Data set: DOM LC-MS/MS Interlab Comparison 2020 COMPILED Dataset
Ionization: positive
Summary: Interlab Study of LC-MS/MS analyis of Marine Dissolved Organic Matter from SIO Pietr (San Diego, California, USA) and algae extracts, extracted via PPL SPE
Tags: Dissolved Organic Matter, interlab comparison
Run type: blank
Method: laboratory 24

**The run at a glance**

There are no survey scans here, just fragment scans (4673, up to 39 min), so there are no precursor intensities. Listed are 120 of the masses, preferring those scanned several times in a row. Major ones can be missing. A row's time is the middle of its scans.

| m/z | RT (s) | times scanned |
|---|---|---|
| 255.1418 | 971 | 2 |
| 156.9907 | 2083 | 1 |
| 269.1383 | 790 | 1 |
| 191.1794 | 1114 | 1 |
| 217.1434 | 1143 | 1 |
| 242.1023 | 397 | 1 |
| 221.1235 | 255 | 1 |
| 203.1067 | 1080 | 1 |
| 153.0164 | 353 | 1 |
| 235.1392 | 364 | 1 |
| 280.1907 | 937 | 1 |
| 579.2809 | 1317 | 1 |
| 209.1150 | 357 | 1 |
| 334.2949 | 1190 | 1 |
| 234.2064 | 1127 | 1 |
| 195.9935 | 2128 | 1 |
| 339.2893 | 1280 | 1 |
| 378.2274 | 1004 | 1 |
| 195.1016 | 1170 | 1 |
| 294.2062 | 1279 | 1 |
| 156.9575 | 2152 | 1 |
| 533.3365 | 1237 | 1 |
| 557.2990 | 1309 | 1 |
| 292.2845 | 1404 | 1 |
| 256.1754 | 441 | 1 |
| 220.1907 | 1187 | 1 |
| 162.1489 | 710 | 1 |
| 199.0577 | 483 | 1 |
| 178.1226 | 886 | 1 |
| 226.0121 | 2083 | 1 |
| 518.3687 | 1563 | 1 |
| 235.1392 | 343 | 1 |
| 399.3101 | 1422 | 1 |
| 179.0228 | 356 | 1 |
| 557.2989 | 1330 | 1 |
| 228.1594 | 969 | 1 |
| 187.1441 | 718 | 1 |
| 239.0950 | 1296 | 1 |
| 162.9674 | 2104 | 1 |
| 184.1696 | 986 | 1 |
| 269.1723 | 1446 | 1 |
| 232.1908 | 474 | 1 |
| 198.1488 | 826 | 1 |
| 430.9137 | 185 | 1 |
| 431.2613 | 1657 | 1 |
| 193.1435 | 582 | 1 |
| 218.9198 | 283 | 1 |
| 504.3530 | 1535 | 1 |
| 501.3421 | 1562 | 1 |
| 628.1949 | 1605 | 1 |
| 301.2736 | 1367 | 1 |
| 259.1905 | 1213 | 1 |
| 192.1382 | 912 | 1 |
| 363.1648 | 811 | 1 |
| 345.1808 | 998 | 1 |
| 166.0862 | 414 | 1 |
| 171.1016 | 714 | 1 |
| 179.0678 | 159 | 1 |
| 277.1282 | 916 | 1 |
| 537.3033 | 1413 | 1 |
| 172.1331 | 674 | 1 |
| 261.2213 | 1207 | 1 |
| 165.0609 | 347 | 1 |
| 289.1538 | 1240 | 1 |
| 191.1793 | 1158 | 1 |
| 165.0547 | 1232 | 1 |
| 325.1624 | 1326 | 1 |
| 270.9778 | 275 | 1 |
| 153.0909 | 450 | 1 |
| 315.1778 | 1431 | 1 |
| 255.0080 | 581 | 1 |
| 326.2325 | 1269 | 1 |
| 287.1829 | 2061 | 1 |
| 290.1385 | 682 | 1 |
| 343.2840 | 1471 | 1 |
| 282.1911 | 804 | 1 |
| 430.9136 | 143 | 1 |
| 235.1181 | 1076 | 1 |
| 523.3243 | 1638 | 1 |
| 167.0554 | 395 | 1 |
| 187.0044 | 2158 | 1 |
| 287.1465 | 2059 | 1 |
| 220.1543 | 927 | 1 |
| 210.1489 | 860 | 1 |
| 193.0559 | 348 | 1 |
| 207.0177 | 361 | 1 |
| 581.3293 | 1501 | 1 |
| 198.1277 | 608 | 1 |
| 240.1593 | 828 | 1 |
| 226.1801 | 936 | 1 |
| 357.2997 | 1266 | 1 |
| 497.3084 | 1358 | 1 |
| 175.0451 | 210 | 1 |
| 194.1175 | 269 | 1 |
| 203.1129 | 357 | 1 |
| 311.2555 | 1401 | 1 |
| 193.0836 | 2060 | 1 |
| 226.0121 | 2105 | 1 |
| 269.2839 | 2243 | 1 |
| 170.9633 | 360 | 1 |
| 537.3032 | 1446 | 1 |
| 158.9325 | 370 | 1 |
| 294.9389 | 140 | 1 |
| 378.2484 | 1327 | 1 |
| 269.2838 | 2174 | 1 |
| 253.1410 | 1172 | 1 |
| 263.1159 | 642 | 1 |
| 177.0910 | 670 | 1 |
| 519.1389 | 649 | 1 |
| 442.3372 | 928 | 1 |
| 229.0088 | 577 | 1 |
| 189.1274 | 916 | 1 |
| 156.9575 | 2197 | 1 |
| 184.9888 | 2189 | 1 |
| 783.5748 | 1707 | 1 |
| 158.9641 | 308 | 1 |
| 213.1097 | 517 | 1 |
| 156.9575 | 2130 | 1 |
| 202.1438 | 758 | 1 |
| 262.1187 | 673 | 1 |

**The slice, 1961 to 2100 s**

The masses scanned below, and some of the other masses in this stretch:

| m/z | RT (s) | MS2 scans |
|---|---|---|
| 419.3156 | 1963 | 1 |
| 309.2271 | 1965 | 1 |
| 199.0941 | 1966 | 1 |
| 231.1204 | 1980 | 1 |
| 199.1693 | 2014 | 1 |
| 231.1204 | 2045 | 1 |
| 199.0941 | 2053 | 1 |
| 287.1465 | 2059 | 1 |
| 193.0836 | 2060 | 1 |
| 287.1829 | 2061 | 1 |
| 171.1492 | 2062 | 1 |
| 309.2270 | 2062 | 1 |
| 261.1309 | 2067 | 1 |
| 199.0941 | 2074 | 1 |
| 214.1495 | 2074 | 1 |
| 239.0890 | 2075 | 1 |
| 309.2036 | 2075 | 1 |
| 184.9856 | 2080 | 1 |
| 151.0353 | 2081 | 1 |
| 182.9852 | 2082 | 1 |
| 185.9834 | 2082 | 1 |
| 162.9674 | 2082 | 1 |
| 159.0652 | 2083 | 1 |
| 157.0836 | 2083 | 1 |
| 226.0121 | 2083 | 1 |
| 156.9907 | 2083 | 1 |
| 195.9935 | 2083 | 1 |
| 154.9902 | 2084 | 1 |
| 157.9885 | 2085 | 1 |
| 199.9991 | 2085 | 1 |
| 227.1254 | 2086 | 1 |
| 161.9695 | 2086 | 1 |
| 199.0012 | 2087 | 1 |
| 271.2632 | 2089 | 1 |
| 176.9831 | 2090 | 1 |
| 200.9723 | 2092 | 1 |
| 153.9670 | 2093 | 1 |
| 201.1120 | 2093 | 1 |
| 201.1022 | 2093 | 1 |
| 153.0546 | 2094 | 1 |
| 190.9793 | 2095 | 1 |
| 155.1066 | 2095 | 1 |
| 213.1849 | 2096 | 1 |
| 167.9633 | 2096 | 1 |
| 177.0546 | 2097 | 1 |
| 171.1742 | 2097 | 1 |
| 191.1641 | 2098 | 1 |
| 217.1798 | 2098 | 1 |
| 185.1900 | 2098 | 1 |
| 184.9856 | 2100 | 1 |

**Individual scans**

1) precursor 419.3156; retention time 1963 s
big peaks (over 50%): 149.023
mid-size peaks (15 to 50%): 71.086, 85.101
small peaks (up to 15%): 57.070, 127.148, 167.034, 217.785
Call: Level 3: related to the [M+H]+ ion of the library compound, CC(CC(=O)OCC=CCO)C1CCC2C3CCC4CC(O)CCC4(C)C3CCC12C, with -CH2 (-14.0157 Da). Likely C26H42O4, observed as [M+H]+. Likely change: one CH2 fewer (demethylated form or lower homolog).
Fragment ions:
- 57.070 = C4H9+
- 71.086 = C5H11+
- 85.101 = C6H13+
- 127.148 = C9H19+
- 149.023 = C8H5O3+
- 167.034 = C8H7O4+

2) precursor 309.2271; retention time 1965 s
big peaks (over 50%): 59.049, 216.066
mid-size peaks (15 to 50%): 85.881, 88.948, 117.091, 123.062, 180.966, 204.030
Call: Ion formula probably C15H33O6+.

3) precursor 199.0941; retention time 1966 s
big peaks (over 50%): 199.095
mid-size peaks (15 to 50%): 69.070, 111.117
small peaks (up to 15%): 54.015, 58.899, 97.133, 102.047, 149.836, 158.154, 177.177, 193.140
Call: Low-mass fragments fit 69.070 C5H9+. Formula: undetermined. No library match.

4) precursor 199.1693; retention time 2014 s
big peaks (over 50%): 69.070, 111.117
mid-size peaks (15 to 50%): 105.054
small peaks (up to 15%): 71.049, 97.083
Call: Ion C12H23O2+, likely [M+H]+ of C12H22O2; structure open. Estimated probability 0.84.
Fragment ions:
- 69.070 = C5H9+
- 71.049 = C4H7O+
- 111.117 = C8H15+ loss of C4H8O2
Chance of each structure for C12H22O2 [M+H]+:
- 1-Octen-3-yl butyrate, C=CC(CCCCC)OC(=O)CCC: 0.28
- none of these: 0.72

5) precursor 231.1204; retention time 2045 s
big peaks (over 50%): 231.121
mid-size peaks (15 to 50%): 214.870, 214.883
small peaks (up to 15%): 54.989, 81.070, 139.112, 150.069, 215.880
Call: Low-mass fragments fit 81.070 C6H9+. Formula: undetermined. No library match.

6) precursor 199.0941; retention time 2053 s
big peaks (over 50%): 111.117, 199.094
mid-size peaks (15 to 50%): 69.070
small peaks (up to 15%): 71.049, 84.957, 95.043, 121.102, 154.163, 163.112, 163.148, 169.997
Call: Low-mass fragments fit 71.049 C4H7O+, 69.070 C5H9+. Formula: undetermined. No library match.

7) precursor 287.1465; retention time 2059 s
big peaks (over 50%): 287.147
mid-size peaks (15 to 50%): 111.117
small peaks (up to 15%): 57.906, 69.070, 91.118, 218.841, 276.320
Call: Low-mass fragments fit 111.117 C8H15+, 69.070 C5H9+. Formula: undetermined. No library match.

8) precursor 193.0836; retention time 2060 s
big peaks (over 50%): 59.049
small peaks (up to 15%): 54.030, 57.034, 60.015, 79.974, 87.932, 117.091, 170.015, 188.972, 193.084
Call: Low-mass fragments fit 117.091 C6H13O2+, 59.049 C3H7O+. Tentative formulas, best first: C9H14NaO3+ 0.09. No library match.

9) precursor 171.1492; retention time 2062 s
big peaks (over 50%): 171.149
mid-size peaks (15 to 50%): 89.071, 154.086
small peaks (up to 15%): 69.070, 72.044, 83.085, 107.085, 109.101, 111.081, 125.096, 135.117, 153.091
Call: Ion C9H19N2O+, likely [M+H]+ of C9H18N2O; structure open. Estimated probability 0.96.
Fragment ions:
- 69.070 = C5H9+
- 72.044 = C3H6NO+ loss of C6H13N
- 83.085 = C6H11+ loss of C3H8N2O
- 89.071 = C3H9N2O+ loss of C6H10
- 107.085 = C8H11+
- 109.101 = C8H13+ loss of CH6N2O
- 111.081 = C7H11O+ loss of C2H8N2
- 125.096 = C8H13O+ loss of CH6N2
- 171.149 = C9H19N2O+ precursor

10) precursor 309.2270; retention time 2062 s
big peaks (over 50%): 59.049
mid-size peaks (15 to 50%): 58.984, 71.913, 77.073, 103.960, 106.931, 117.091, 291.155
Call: Likely PPG (5), CC(O)COC(C)COC(C)COC(C)COC(C)CO (C15H32O6, [M+H]+).

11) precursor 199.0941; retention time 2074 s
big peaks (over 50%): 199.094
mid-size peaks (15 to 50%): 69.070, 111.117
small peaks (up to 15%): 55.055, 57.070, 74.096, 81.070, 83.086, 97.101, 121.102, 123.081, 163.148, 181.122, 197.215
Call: Ion formula probably C8H16NaO4+. Estimated probability 0.68.
Fragment ions:
- 55.055 = C4H7+
- 57.070 = C4H9+
- 69.070 = C5H9+
- 81.070 = C6H9+
- 83.086 = C6H11+
- 97.101 = C7H13+
- 123.081 = C8H11O+
- 199.094 = C8H16NaO4+ precursor

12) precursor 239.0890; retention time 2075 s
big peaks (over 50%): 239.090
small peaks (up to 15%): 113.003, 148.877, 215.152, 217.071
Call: Ion formula probably C10H16NaO5+. This ion alone may not settle the call.

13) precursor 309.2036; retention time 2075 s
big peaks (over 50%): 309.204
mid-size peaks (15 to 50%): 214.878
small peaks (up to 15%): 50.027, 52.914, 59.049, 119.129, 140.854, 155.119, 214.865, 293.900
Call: Low-mass fragments fit 119.129 C4H15N4+, 59.049 C3H7O+. Formula: undetermined. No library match.

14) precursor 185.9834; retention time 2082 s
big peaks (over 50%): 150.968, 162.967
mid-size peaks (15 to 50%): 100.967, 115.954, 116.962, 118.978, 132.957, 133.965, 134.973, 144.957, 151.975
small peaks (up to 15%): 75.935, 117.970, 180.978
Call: Reads as inorganic or metal-containing ion. Estimated probability 0.80.

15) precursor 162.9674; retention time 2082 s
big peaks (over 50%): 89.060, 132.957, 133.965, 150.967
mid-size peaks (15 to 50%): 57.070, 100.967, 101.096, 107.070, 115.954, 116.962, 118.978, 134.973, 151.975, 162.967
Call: Losses from the precursor: CO to 134.973, CH2O to 132.957, CO2 to 118.978, CH2O2 to 116.962. Formula: undetermined. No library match.

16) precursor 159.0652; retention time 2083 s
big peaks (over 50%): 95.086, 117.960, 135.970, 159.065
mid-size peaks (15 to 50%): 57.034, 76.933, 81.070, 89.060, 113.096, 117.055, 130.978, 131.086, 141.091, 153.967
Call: Ion C7H11O4+, likely [M+H]+ of C7H10O4; structure open. Some main peaks are unassigned, so the spectrum may be mixed.

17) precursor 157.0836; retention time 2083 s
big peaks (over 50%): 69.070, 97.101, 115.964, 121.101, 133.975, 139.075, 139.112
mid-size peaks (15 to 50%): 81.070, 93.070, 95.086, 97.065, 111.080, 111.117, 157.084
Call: Ion formula probably C6H14NaO3+. A better scan would help confirm this. Some main peaks are unassigned, so the spectrum may be mixed.

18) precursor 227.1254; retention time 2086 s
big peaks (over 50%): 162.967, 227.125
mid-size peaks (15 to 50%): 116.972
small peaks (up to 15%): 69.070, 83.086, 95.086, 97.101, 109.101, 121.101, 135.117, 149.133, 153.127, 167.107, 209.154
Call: Low-mass fragments fit 97.101 C7H13+, 83.086 C6H11+, 69.070 C5H9+. Formula: undetermined. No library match.

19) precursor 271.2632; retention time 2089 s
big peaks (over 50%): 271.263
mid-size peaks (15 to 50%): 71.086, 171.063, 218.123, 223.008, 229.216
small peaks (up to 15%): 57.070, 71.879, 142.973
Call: Ion C17H35O2+, likely [M+H]+ of C17H34O2; structure open.

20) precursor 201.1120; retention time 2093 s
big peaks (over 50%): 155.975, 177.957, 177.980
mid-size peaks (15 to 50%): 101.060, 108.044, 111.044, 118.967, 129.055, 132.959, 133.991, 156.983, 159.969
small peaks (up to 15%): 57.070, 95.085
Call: Ion formula probably C10H17O4+. Some main peaks are unassigned, so the spectrum may be mixed.

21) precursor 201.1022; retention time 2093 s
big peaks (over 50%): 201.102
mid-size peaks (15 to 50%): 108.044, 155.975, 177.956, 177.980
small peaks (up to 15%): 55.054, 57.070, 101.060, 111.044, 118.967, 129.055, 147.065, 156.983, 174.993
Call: Low-mass fragments fit 108.044 C6H6NO+, 57.070 C4H9+, 55.054 C4H7+. Formula: undetermined. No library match.

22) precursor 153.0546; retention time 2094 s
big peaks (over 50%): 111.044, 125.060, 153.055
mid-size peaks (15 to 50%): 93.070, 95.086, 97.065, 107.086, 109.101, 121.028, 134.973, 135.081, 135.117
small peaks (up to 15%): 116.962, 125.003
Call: Ion C8H9O3+, likely [M+H]+ of C8H8O3; structure open. Estimated probability 0.74.
Fragment ions:
- 97.065 = C6H9O+ loss of C2O2
- 111.044 = C6H7O2+ loss of C2H2O
- 121.028 = C7H5O2+ loss of CH4O
- 125.060 = C7H9O2+ loss of CO
- 153.055 = C8H9O3+ precursor

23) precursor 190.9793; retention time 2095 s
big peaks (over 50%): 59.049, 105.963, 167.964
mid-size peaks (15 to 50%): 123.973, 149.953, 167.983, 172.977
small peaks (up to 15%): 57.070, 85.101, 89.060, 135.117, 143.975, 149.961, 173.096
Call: Formula: undetermined. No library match.

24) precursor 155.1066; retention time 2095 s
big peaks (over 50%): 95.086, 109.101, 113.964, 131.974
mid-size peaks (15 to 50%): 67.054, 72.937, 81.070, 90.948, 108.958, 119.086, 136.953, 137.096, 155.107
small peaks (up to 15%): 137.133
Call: Ion C9H15O2+, likely [M+H]+ of C9H14O2; structure open. Estimated probability 0.82.
Fragment ions:
- 67.054 = C5H7+ loss of C4H8O2
- 81.070 = C6H9+ loss of C3H6O2
- 95.086 = C7H11+ loss of C2H4O2
- 109.101 = C8H13+ loss of CH2O2
- 119.086 = C9H11+ loss of 2 H2O
- 137.096 = C9H13O+ loss of H2O
- 155.107 = C9H15O2+ precursor
Chance of each structure for C9H14O2 [M+H]+:
- 4-Oxo-2-nonenal, CCCCCC(=O)C=CC=O: 0.12
- 5-pentyl-3H-furan-2-one, CCCCCC1=CCC(=O)O1: 0.10
- 2-propan-2-ylcyclohexane-1,4-dione, CC(C)C1CC(=O)CCC1=O: 0.03
- none of these: 0.75

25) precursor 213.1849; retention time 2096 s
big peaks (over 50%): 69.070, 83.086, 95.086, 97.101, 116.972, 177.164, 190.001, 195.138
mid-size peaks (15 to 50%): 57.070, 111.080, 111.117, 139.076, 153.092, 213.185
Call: Ion C13H25O2+, likely [M+H]+ of C13H24O2; structure open. Estimated probability 0.81.
Fragment ions:
- 57.070 = C4H9+
- 69.070 = C5H9+
- 83.086 = C6H11+
- 95.086 = C7H11+
- 97.101 = C7H13+
- 111.080 = C7H11O+
- 111.117 = C8H15+
- 177.164 = C13H21+ loss of 2 H2O
- 213.185 = C13H25O2+ precursor

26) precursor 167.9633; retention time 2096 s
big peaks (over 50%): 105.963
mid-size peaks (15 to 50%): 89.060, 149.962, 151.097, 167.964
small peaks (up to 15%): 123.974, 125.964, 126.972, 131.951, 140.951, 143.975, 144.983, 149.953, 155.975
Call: Reads as inorganic or metal-containing ion. Estimated probability 0.80.

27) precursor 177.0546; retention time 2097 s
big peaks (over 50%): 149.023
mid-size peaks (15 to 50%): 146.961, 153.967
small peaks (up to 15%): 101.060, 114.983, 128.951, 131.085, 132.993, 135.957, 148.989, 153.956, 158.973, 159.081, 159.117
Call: Tentatively Monoethyl phthalate, CCOC(=O)c1ccccc1C(=O)O or a related isomer (C10H10O4, [M+H-H2O]+). Estimated probability 0.58.
Fragment ions:
- 149.023 = C8H5O3+ loss of C2H4
Chance of each structure for C10H10O4 [M+H-H2O]+:
- Monoethyl phthalate, CCOC(=O)c1ccccc1C(=O)O: 0.30
- none of these: 0.70

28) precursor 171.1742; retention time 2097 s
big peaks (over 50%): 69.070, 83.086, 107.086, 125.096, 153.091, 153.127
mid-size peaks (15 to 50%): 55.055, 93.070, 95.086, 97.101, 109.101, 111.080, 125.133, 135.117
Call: Ion C11H23O+, likely [M+H]+ of C11H22O; structure open.

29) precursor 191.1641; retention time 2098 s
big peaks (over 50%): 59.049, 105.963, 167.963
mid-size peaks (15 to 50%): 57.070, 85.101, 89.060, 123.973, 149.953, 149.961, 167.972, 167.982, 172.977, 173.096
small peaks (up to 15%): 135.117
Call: Ion C10H23O3+, likely [M+H]+ of C10H22O3; structure open. Some main peaks are unassigned, so the spectrum may be mixed.

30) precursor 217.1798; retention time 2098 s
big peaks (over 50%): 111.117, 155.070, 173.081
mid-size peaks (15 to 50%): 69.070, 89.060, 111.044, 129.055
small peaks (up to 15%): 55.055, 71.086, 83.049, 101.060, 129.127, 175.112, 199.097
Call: Ion C12H25O3+, likely [M+H]+ of C12H24O3; structure open.

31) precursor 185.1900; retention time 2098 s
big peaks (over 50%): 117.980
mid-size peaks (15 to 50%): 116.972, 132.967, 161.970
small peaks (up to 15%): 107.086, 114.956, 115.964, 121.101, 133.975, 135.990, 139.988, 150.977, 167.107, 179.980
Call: Ion C12H25O+, likely [M+H]+ of C12H24O; structure open. Some main peaks are unassigned, so the spectrum may be mixed.

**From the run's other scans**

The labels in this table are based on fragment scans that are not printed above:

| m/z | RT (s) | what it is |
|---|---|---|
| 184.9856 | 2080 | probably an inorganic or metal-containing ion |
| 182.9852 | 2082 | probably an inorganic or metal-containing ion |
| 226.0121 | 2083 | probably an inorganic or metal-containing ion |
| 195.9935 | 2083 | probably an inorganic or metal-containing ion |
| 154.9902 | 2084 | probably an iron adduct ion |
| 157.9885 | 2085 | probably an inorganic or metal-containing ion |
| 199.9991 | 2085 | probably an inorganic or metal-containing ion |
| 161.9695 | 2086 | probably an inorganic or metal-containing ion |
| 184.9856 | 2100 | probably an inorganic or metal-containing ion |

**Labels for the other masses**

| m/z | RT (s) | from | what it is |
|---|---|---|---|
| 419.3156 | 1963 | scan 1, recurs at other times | probably C26H42O4 [M+H]+ (perhaps background, or a peak's tail) |
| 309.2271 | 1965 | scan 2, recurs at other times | tentatively C15H33O6+ (perhaps background, or a peak's tail) |
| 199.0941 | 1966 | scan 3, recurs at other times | not assigned (perhaps background, or a peak's tail) |
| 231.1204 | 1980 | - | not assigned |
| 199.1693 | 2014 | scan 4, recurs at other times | probably C12H22O2 [M+H]+ (perhaps background, or a peak's tail) |
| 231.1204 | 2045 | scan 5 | not assigned |
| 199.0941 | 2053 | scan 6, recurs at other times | not assigned (perhaps background, or a peak's tail) |
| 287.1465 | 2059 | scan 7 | not assigned |
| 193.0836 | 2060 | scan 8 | not assigned |
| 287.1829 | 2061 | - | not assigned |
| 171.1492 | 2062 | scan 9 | probably C9H18N2O [M+H]+ |
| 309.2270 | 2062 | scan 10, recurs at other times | likely PPG (5), C15H32O6 [M+H]+, usually a lab contaminant (perhaps background, or a peak's tail) |
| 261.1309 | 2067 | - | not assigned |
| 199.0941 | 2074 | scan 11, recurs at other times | tentatively C8H16NaO4+ (perhaps background, or a peak's tail) |
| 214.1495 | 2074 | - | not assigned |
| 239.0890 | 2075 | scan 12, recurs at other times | tentatively C10H16NaO5+ (perhaps background, or a peak's tail) |
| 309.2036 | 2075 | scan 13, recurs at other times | not assigned (perhaps background, or a peak's tail) |
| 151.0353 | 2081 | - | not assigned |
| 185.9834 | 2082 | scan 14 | probably an inorganic or metal-containing ion |
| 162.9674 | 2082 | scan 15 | not assigned |
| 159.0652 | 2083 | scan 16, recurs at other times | probably C7H10O4 [M+H]+ (the spectrum may be mixed) (perhaps background, or a peak's tail) |
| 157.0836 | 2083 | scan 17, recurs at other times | tentatively C6H14NaO3+ (the spectrum may be mixed) (perhaps background, or a peak's tail) |
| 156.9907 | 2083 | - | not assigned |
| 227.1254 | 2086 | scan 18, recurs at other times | not assigned (perhaps background, or a peak's tail) |
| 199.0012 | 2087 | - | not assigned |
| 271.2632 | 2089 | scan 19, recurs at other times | probably C17H34O2 [M+H]+ (perhaps background, or a peak's tail) |
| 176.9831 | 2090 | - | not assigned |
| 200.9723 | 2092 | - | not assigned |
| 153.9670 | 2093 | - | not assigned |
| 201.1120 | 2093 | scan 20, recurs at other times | tentatively C10H17O4+ (the spectrum may be mixed) (perhaps background, or a peak's tail) |
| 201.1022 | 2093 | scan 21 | not assigned |
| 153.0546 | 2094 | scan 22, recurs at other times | probably C8H8O3 [M+H]+ (perhaps background, or a peak's tail) |
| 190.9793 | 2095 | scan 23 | not assigned |
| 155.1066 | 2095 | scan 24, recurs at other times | probably C9H14O2 [M+H]+ (perhaps background, or a peak's tail) |
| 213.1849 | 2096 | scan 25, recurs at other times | probably C13H24O2 [M+H]+ (perhaps background, or a peak's tail) |
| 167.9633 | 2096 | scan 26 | probably an inorganic or metal-containing ion |
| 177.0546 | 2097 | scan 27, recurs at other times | tentatively Monoethyl phthalate or an isomer, C10H10O4 [M+H-H2O]+, usually a lab contaminant (perhaps background, or a peak's tail) |
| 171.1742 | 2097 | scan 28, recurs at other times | probably C11H22O [M+H]+ (perhaps background, or a peak's tail) |
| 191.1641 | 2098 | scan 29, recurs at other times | probably C10H22O3 [M+H]+ (the spectrum may be mixed) (perhaps background, or a peak's tail) |
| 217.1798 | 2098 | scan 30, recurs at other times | probably C12H24O3 [M+H]+ (perhaps background, or a peak's tail) |
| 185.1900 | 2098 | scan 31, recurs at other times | probably C12H24O [M+H]+ (the spectrum may be mixed) (perhaps background, or a peak's tail) |